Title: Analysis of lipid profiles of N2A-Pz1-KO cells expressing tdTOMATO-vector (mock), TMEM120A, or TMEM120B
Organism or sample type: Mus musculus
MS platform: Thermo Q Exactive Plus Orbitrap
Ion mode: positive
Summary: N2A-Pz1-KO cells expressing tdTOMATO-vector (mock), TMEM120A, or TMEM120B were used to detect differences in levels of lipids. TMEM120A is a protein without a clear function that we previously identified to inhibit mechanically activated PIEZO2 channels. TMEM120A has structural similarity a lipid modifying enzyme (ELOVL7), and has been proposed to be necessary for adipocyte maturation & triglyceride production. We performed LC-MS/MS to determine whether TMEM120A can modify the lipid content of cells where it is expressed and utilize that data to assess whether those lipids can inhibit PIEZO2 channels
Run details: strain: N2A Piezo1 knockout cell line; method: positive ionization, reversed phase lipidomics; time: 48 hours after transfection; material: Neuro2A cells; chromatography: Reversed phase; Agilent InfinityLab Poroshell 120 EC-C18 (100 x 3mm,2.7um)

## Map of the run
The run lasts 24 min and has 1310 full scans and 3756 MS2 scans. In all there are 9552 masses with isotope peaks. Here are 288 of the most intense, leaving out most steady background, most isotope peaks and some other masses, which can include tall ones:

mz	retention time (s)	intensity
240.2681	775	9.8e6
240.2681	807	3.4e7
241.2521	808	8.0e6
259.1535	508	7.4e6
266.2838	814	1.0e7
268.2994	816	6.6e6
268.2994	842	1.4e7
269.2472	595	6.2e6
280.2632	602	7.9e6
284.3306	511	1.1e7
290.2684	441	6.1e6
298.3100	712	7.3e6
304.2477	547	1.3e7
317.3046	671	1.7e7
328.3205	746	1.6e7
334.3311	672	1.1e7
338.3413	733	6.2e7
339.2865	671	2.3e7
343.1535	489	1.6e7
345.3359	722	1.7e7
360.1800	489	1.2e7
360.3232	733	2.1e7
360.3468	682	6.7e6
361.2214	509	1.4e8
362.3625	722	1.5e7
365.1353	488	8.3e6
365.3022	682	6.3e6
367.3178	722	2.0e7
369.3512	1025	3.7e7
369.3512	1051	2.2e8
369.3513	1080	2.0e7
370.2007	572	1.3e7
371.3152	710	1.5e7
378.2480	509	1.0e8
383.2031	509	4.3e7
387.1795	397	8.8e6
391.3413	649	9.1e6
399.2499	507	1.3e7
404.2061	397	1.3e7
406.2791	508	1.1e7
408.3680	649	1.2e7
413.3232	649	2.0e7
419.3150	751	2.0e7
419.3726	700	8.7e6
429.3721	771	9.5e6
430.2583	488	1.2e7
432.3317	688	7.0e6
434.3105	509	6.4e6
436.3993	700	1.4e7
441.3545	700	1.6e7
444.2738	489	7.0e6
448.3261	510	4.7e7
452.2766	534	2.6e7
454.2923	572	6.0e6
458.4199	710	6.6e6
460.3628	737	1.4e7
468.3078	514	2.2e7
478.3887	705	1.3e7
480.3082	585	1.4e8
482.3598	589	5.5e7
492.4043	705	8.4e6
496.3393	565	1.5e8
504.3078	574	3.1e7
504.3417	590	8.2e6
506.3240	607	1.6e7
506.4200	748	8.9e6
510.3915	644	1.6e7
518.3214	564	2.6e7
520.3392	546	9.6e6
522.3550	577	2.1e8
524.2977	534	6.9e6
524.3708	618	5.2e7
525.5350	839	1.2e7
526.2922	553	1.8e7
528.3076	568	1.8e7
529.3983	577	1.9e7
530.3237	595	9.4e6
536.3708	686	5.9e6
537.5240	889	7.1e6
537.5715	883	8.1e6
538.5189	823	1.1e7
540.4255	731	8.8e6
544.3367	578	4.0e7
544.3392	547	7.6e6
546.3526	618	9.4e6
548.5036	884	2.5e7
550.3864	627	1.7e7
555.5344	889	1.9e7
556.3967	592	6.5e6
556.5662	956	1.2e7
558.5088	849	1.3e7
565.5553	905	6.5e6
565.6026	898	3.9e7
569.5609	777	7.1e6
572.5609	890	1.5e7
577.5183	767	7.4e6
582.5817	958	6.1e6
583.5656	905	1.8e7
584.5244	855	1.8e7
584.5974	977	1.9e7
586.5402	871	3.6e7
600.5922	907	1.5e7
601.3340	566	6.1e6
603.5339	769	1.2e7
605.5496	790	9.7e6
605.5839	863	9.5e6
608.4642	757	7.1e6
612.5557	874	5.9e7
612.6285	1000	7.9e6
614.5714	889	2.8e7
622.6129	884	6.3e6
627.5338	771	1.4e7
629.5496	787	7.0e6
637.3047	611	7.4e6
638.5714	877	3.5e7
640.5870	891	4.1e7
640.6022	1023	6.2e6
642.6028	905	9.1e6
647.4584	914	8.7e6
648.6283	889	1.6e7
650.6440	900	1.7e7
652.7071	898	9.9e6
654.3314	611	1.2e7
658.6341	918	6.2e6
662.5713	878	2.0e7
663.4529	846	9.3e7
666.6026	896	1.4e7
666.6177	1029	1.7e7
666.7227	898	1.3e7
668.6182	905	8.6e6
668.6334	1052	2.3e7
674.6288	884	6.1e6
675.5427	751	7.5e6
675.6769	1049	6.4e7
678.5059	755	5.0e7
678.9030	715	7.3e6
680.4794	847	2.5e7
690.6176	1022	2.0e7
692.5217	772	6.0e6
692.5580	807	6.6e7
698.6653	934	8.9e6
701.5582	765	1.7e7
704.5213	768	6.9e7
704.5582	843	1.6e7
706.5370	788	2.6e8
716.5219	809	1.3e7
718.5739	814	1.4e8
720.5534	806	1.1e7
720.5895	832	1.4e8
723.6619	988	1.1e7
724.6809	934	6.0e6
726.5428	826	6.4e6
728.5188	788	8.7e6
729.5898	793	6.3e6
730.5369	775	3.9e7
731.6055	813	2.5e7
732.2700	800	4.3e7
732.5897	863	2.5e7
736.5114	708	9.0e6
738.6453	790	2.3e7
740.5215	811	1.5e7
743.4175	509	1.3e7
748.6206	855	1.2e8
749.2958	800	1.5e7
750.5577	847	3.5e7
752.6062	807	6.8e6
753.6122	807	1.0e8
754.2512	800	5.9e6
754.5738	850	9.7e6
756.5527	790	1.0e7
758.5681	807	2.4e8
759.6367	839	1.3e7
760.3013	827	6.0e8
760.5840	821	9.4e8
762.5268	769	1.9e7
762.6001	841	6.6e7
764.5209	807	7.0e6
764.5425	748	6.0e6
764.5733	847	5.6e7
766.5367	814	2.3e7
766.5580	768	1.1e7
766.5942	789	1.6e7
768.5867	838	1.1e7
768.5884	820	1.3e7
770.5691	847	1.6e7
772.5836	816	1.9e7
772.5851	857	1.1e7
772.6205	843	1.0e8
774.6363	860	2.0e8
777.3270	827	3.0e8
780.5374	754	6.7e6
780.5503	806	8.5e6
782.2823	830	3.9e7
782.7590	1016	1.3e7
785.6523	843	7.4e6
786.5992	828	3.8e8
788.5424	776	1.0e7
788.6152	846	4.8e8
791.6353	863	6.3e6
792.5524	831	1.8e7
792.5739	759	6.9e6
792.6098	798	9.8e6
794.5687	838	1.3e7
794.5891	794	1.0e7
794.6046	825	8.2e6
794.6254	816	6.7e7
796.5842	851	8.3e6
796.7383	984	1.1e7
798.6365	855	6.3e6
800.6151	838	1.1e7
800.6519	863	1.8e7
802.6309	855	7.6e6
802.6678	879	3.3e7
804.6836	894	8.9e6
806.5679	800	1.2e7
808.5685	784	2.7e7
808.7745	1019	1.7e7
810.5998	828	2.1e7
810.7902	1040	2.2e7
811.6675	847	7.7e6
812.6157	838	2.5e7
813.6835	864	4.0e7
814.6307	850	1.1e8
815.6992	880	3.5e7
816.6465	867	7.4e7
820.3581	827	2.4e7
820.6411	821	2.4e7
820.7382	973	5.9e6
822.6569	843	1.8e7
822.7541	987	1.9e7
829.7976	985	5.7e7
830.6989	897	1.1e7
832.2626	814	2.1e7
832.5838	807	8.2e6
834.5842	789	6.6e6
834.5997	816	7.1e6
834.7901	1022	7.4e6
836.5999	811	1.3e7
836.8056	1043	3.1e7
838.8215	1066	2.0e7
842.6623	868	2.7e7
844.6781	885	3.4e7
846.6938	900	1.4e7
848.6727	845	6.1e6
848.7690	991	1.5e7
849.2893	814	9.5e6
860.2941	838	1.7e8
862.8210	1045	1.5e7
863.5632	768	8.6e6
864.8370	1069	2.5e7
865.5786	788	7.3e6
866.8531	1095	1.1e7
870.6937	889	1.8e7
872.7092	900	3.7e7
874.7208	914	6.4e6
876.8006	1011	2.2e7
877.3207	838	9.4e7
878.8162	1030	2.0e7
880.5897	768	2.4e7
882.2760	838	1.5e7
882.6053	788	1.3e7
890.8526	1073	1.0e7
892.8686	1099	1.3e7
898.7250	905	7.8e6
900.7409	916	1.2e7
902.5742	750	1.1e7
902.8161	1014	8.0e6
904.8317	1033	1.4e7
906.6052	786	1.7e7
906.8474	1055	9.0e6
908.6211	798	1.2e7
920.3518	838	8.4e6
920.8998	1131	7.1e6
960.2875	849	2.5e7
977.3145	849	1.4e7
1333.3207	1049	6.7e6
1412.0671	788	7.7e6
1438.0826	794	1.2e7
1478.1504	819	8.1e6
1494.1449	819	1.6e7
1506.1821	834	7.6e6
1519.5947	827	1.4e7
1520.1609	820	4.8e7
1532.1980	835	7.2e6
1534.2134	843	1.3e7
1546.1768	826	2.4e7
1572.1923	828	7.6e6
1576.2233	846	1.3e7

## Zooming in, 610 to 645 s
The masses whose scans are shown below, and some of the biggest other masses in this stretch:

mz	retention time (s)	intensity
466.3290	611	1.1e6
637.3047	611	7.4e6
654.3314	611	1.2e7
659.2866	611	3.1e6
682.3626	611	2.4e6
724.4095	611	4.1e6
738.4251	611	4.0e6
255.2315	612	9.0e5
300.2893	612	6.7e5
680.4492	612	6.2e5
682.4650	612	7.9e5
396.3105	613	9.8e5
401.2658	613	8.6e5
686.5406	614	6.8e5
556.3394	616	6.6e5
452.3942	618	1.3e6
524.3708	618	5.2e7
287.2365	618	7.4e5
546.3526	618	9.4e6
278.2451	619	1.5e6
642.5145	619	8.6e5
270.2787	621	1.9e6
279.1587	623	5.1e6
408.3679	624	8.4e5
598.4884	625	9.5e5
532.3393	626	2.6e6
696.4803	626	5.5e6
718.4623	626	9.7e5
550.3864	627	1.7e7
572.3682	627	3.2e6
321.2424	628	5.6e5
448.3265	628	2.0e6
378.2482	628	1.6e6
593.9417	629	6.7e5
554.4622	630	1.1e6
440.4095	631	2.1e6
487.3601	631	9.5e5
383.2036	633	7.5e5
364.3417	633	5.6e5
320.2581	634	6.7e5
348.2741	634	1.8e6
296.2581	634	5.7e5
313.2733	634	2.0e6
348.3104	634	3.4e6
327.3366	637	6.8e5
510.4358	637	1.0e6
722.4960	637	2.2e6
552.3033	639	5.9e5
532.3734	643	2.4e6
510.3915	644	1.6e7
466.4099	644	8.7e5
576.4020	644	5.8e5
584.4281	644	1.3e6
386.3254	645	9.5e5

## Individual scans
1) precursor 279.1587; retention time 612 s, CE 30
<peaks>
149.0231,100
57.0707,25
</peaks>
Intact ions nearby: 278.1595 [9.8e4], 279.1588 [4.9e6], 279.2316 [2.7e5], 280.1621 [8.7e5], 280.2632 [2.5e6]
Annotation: Ion C16H23O4+, likely [M+H]+ of C16H22O4; structure open. Likely class: Benzene and substituted derivatives.
Annotated peaks:
- 57.0707 C4H9+
- 149.0231 C8H5O3+

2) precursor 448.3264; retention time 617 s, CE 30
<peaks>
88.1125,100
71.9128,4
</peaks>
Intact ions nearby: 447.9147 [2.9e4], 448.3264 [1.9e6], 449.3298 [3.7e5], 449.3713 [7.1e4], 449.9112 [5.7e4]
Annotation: By mass alone: 88.1125 C5H14N+. Candidate ion formulas, none certain: C23H46NO7+ 0.84. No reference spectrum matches.

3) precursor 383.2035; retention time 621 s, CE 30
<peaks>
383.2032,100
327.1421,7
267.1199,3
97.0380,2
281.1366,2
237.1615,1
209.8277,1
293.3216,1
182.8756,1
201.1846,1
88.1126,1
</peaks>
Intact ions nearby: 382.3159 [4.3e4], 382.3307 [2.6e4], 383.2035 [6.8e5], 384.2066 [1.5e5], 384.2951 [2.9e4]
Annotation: Tentatively Tributyl citrate, CCCCOC(=O)CC(O)(CC(=O)OCCCC)C(=O)OCCCC or a related isomer (C18H32O7, [M+Na]+).
Chance of each structure for C18H32O7 [M+Na]+:
- Tributyl citrate, CCCCOC(=O)CC(O)(CC(=O)OCCCC)C(=O)OCCCC (32%)
- tris(2-methylpropyl) 2-hydroxypropane-1,2,3-tricarboxylate, CC(C)COC(=O)CC(O)(CC(=O)OCC(C)C)C(=O)OCC(C)C (16%)
- not listed (52%)
Annotated peaks:
- 201.1846 C12H25O2+
- 281.1366 C13H22NaO5+
- 327.1421 C14H24NaO7+
- 383.2032 C18H32NaO7+ precursor

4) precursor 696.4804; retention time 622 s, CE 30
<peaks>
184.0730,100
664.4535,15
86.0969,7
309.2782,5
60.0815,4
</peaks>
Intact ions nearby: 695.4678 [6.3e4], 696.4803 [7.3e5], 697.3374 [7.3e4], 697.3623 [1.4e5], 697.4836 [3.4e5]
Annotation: Tentatively the lipid PC 27:0;O2 (C35H70NO10P, [M+H]+).
Annotated peaks:
- 86.0969 C5H12N+
- 184.0730 C5H15NO4P+

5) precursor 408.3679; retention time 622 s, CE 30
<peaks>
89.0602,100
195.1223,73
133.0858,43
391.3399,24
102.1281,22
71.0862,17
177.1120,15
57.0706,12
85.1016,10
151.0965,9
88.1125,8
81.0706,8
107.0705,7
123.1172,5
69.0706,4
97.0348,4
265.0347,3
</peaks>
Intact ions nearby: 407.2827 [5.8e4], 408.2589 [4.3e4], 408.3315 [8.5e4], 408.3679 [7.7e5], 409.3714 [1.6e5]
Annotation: Ion formula C22H50NO5+; adduct and structure open. Likely class: Organooxygen compounds.
Annotated peaks:
- 57.0706 C4H9+
- 69.0706 C5H9+
- 71.0862 C5H11+
- 81.0706 C6H9+
- 85.1016 C6H13+
- 107.0705 C4H11O3+
- 123.1172 C9H15+
- 151.0965 C6H15O4+
- 195.1223 C8H19O5+

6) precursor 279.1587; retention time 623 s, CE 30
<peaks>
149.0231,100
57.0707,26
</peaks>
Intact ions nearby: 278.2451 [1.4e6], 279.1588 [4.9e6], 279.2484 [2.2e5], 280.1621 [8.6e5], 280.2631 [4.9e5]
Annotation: Ion C16H23O4+, likely [M+H]+ of C16H22O4; structure open. Likely class: Benzene and substituted derivatives.
Annotated peaks:
- 57.0707 C4H9+
- 149.0231 C8H5O3+

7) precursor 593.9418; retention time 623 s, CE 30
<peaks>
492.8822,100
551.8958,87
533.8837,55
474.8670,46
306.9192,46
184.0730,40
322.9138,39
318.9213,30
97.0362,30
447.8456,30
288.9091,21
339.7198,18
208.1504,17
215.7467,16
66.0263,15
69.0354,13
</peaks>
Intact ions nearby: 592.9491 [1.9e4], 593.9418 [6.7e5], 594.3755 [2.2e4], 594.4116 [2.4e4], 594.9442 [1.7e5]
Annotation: Likely inorganic or metal-containing ion.

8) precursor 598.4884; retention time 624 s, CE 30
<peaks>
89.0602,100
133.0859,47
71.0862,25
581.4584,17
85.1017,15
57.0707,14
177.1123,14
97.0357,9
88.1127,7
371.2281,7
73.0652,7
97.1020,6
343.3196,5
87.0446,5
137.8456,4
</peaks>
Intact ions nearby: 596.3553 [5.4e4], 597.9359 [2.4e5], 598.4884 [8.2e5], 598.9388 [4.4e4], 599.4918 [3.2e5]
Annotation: Tentatively CCCCCCCCCCCCCCCOCCOCCOCCOCCOCCOCCOCCOCCO or a related isomer (C31H64O9, [M+NH4]+). Likely class: Organooxygen compounds.
Annotated peaks:
- 57.0707 C4H9+
- 71.0862 C5H11+
- 73.0652 C4H9O+
- 85.1017 C6H13+
- 87.0446 C4H7O2+
- 97.1020 C7H13+
- 371.2281 C16H35O9+

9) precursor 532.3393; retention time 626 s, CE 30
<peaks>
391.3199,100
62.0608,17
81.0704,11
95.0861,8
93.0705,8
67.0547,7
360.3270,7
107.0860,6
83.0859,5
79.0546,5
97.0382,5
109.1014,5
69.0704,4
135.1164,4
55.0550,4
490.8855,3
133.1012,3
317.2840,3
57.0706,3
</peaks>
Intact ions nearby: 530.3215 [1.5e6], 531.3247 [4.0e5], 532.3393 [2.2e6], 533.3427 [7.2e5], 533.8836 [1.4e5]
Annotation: LPE 22:3, C27H50NO7P, [M+H]+; lysophosphatidylethanolamine by its class-specific fragments.
Annotated peaks:
- 62.0608 C2H8NO+
- 67.0547 C5H7+
- 69.0704 C5H9+
- 79.0546 C6H7+
- 81.0704 C6H9+
- 83.0859 C6H11+
- 93.0705 C7H9+
- 95.0861 C7H11+
- 107.0860 C8H11+
- 109.1014 C8H13+
- 360.3270 C24H42NO+

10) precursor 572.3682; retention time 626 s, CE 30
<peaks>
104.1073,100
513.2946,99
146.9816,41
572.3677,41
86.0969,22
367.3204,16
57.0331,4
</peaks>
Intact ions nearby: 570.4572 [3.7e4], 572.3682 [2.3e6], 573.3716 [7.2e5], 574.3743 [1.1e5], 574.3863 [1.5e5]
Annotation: Ion C28H56NNaO7P+, likely [M+Na]+ of C28H56NO7P; structure open. Likely class: Glycerophospholipids.
Annotated peaks:
- 57.0331 C3H5O+
- 86.0969 C5H12N+
- 104.1073 C5H14NO+
- 146.9816 C2H5NaO4P+
- 572.3677 C28H56NNaO7P+ precursor

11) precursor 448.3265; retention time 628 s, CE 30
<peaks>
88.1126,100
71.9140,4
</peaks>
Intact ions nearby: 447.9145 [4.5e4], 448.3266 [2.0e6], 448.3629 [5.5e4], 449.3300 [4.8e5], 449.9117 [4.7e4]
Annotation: By mass alone: 88.1126 C5H14N+. Candidate ion formulas, none certain: C23H46NO7+ 0.80. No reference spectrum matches.

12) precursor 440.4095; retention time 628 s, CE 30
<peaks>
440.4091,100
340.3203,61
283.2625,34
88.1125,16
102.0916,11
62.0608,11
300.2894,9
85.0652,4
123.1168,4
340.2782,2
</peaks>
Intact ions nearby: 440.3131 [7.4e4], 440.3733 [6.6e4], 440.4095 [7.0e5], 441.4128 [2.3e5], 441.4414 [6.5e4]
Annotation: Ion C27H54NO3+, likely [M+H]+ of C27H53NO3; structure open.

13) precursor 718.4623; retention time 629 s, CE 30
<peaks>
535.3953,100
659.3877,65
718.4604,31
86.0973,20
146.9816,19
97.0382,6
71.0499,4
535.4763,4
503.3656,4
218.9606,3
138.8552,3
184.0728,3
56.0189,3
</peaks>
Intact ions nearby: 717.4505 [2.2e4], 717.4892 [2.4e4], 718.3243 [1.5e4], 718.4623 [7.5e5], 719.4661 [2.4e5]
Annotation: Comes out with scan 4, and together they fit one molecule, C35H70NO10P, as [M+H]+ there and [M+Na]+ here. The ion is then C35H70NNaO10P+.

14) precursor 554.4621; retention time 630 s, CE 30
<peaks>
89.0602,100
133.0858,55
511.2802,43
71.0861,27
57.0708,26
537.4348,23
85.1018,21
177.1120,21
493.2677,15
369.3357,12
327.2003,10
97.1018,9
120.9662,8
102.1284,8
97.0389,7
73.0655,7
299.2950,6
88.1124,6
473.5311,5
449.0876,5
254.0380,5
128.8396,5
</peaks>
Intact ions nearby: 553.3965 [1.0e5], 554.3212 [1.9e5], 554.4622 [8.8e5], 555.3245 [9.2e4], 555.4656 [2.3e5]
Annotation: Tentatively CCCCCCCCCCCCCCCOCCOCCOCCOCCOCCOCCOCCO or a related isomer (C29H60O8, [M+NH4]+). Likely class: Organooxygen compounds.
Annotated peaks:
- 57.0708 C4H9+
- 71.0861 C5H11+
- 73.0655 C4H9O+
- 85.1018 C6H13+
- 97.1018 C7H13+
- 299.2950 C19H39O2+

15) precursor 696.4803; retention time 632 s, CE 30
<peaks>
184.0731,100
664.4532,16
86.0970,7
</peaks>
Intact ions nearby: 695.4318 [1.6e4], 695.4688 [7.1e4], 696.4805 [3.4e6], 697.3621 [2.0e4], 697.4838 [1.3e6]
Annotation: Tentatively the lipid PC 27:0;O2 (C35H70NO10P, [M+H]+).
Annotated peaks:
- 86.0970 C5H12N+
- 184.0731 C5H15NO4P+

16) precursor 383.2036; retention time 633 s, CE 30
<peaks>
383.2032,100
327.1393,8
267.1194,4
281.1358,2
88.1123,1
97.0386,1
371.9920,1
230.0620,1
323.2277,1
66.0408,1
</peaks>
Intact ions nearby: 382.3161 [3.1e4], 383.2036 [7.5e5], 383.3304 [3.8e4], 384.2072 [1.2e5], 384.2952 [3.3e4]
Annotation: Ion formula C18H32NaO7+; adduct and structure open. This scan alone may not settle the call.

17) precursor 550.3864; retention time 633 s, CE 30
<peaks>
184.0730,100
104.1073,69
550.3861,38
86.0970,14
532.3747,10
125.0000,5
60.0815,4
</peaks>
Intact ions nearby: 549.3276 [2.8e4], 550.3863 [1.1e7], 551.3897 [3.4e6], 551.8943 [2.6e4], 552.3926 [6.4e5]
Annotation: Appears at about the same time as scan 10, and the two masses fit one molecule, C28H56NO7P, as [M+Na]+ there and [M+H]+ here. lysophosphatidylcholine; LPC 20:1; C28H56NO7P; [M+H]+. Double-bond position and branching are not determined.
Annotated peaks:
- 60.0815 C3H10N+
- 86.0970 C5H12N+
- 104.1073 C5H14NO+
- 125.0000 C2H6O4P+
- 184.0730 C5H15NO4P+
- 550.3861 C28H57NO7P+ precursor

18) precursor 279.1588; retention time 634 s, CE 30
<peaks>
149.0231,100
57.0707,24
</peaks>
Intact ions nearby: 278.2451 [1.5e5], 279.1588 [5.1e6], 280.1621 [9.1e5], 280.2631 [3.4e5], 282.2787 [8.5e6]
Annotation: Ion C16H23O4+, likely [M+H]+ of C16H22O4; structure open. Likely class: Benzene and substituted derivatives.
Annotated peaks:
- 57.0707 C4H9+
- 149.0231 C8H5O3+

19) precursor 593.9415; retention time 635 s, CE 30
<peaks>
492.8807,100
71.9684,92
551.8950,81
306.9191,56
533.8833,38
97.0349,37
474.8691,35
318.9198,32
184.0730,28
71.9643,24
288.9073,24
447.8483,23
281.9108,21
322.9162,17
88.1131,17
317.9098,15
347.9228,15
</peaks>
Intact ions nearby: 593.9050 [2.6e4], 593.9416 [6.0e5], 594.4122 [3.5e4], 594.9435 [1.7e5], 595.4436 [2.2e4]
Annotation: Likely inorganic or metal-containing ion.

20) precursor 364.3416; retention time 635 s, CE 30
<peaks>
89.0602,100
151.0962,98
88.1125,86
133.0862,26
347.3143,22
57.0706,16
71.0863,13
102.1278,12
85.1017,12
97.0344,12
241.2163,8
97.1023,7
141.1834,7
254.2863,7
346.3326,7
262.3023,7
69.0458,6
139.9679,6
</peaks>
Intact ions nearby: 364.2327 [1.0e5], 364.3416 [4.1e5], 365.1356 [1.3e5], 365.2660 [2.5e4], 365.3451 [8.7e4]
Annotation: Ion formula C20H46NO4+; adduct and structure open. Likely class: Organooxygen compounds.
Annotated peaks:
- 57.0706 C4H9+
- 71.0863 C5H11+
- 85.1017 C6H13+
- 97.1023 C7H13+
- 151.0962 C6H15O4+
- 346.3326 C20H44NO3+

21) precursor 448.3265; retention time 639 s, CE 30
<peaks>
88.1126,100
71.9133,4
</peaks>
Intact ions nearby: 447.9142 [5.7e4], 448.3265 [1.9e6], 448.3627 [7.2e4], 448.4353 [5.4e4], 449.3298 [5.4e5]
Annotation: By mass alone: 88.1126 C5H14N+. Candidate ion formulas, none certain: C23H46NO7+ 0.84. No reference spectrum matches.

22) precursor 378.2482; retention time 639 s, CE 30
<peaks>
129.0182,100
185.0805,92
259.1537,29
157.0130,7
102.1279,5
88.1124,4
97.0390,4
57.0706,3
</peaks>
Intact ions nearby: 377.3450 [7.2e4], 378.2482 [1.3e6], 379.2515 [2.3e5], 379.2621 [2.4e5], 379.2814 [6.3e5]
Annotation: Ion formula C18H36NO7+; adduct and structure open. Likely class: Carboxylic acids and derivatives.
Annotated peaks:
- 129.0182 C5H5O4+
- 157.0130 C6H5O5+
- 185.0805 C9H13O4+

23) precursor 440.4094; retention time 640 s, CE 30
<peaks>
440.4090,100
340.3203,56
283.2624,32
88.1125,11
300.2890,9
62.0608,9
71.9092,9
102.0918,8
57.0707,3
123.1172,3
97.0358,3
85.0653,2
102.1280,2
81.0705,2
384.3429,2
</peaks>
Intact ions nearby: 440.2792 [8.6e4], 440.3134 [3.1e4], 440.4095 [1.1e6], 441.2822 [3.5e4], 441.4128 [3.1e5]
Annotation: Ion C27H54NO3+, likely [M+H]+ of C27H53NO3; structure open.

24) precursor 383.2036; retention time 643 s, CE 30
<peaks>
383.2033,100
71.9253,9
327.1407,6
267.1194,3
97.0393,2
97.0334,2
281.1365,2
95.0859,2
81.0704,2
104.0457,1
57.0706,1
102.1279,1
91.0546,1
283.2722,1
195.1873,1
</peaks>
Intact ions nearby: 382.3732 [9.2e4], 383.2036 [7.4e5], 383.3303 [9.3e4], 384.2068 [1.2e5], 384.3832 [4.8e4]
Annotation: Ion formula probably C18H32NaO7+. This scan alone may not settle the call.

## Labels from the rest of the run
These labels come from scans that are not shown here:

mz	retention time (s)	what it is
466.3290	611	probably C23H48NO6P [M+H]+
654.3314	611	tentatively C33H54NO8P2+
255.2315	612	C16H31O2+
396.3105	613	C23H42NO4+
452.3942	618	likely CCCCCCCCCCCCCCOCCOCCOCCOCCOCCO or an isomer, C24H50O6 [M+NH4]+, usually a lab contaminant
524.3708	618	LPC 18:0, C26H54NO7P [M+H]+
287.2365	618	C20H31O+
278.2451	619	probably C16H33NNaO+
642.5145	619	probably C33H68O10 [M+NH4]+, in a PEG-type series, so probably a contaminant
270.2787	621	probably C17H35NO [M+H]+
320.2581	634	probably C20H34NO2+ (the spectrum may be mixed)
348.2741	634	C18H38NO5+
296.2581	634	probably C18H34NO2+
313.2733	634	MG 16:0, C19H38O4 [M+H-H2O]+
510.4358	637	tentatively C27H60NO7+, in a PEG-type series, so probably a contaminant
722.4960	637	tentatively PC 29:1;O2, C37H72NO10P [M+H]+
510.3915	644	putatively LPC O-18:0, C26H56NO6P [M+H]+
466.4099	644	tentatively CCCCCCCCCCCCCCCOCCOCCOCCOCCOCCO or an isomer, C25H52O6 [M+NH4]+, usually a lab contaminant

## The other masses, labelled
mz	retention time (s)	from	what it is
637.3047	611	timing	probably [M+H]+ of the molecule that gives 654.3314 (tentatively C33H50O8P2)
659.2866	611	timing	probably [M+Na]+ of the molecule that gives 654.3314 (tentatively C33H50O8P2)
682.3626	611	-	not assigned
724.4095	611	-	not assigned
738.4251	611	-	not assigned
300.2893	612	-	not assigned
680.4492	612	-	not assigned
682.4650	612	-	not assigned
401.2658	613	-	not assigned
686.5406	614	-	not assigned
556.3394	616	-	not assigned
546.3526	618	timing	probably [M+Na]+ of the molecule that gives 524.3708 (LPC 18:0)
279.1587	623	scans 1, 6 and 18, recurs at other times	probably C16H22O4 [M+H]+ (perhaps background, or a peak's tail)
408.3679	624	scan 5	C22H50NO5+
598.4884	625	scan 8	tentatively CCCCCCCCCCCCCCCOCCOCCOCCOCCOCCOCCOCCOCCO or an isomer, C31H64O9 [M+NH4]+, usually a lab contaminant
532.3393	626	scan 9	LPE 22:3, C27H50NO7P [M+H]+
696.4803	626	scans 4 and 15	tentatively PC 27:0;O2, C35H70NO10P [M+H]+
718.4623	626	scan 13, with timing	probably [M+Na]+ of the molecule that gives 696.4803 (tentatively PC 27:0;O2)
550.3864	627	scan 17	LPC 20:1, C28H56NO7P [M+H]+
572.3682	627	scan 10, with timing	probably [M+Na]+ of the molecule that gives 550.3864 (LPC 20:1)
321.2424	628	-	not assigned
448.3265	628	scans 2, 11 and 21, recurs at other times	not assigned (perhaps background, or a peak's tail)
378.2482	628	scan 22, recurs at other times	C18H36NO7+ (perhaps background, or a peak's tail)
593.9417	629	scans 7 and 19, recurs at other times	probably an inorganic or metal-containing ion (perhaps background, or a peak's tail)
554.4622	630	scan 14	tentatively CCCCCCCCCCCCCCCOCCOCCOCCOCCOCCOCCOCCO or an isomer, C29H60O8 [M+NH4]+, usually a lab contaminant
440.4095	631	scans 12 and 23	probably C27H53NO3 [M+H]+
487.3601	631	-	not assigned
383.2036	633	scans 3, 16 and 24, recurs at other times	tentatively Tributyl citrate or an isomer, C18H32O7 [M+Na]+, usually a lab contaminant (perhaps background, or a peak's tail)
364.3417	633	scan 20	C20H46NO4+
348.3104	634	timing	probably [M+NH4]+ of the molecule that gives 313.2733 (MG 16:0)
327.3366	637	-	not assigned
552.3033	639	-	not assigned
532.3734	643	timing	probably [M+Na]+ of the molecule that gives 510.3915 (putatively LPC O-18:0)
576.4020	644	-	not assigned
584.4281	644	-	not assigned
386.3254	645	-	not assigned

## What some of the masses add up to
- At 611 s, 3 masses probably come from one molecule, C33H50O8P2: 654.3314 [M+NH4]+, 637.3047 [M+H]+ and 659.2866 [M+Na]+.
- At 618 s, 2 masses probably come from one molecule, LPC 18:0 (C26H54NO7P): 524.3708 [M+H]+ and 546.3526 [M+Na]+.
- At 626 s, 2 masses probably come from one molecule, tentatively PC 27:0;O2 (C35H70NO10P): 696.4803 [M+H]+ and 718.4623 [M+Na]+.
- At 627 s, 2 masses probably come from one molecule, LPC 20:1 (C28H56NO7P): 550.3864 [M+H]+ and 572.3682 [M+Na]+.
- At 634 s, 2 masses probably come from one molecule, MG 16:0 (C19H38O4): 313.2733 [M+H-H2O]+ and 348.3104 [M+NH4]+.
- At 644 s, 2 masses probably come from one molecule, putatively LPC O-18:0 (C26H56NO6P): 510.3915 [M+H]+ and 532.3734 [M+Na]+.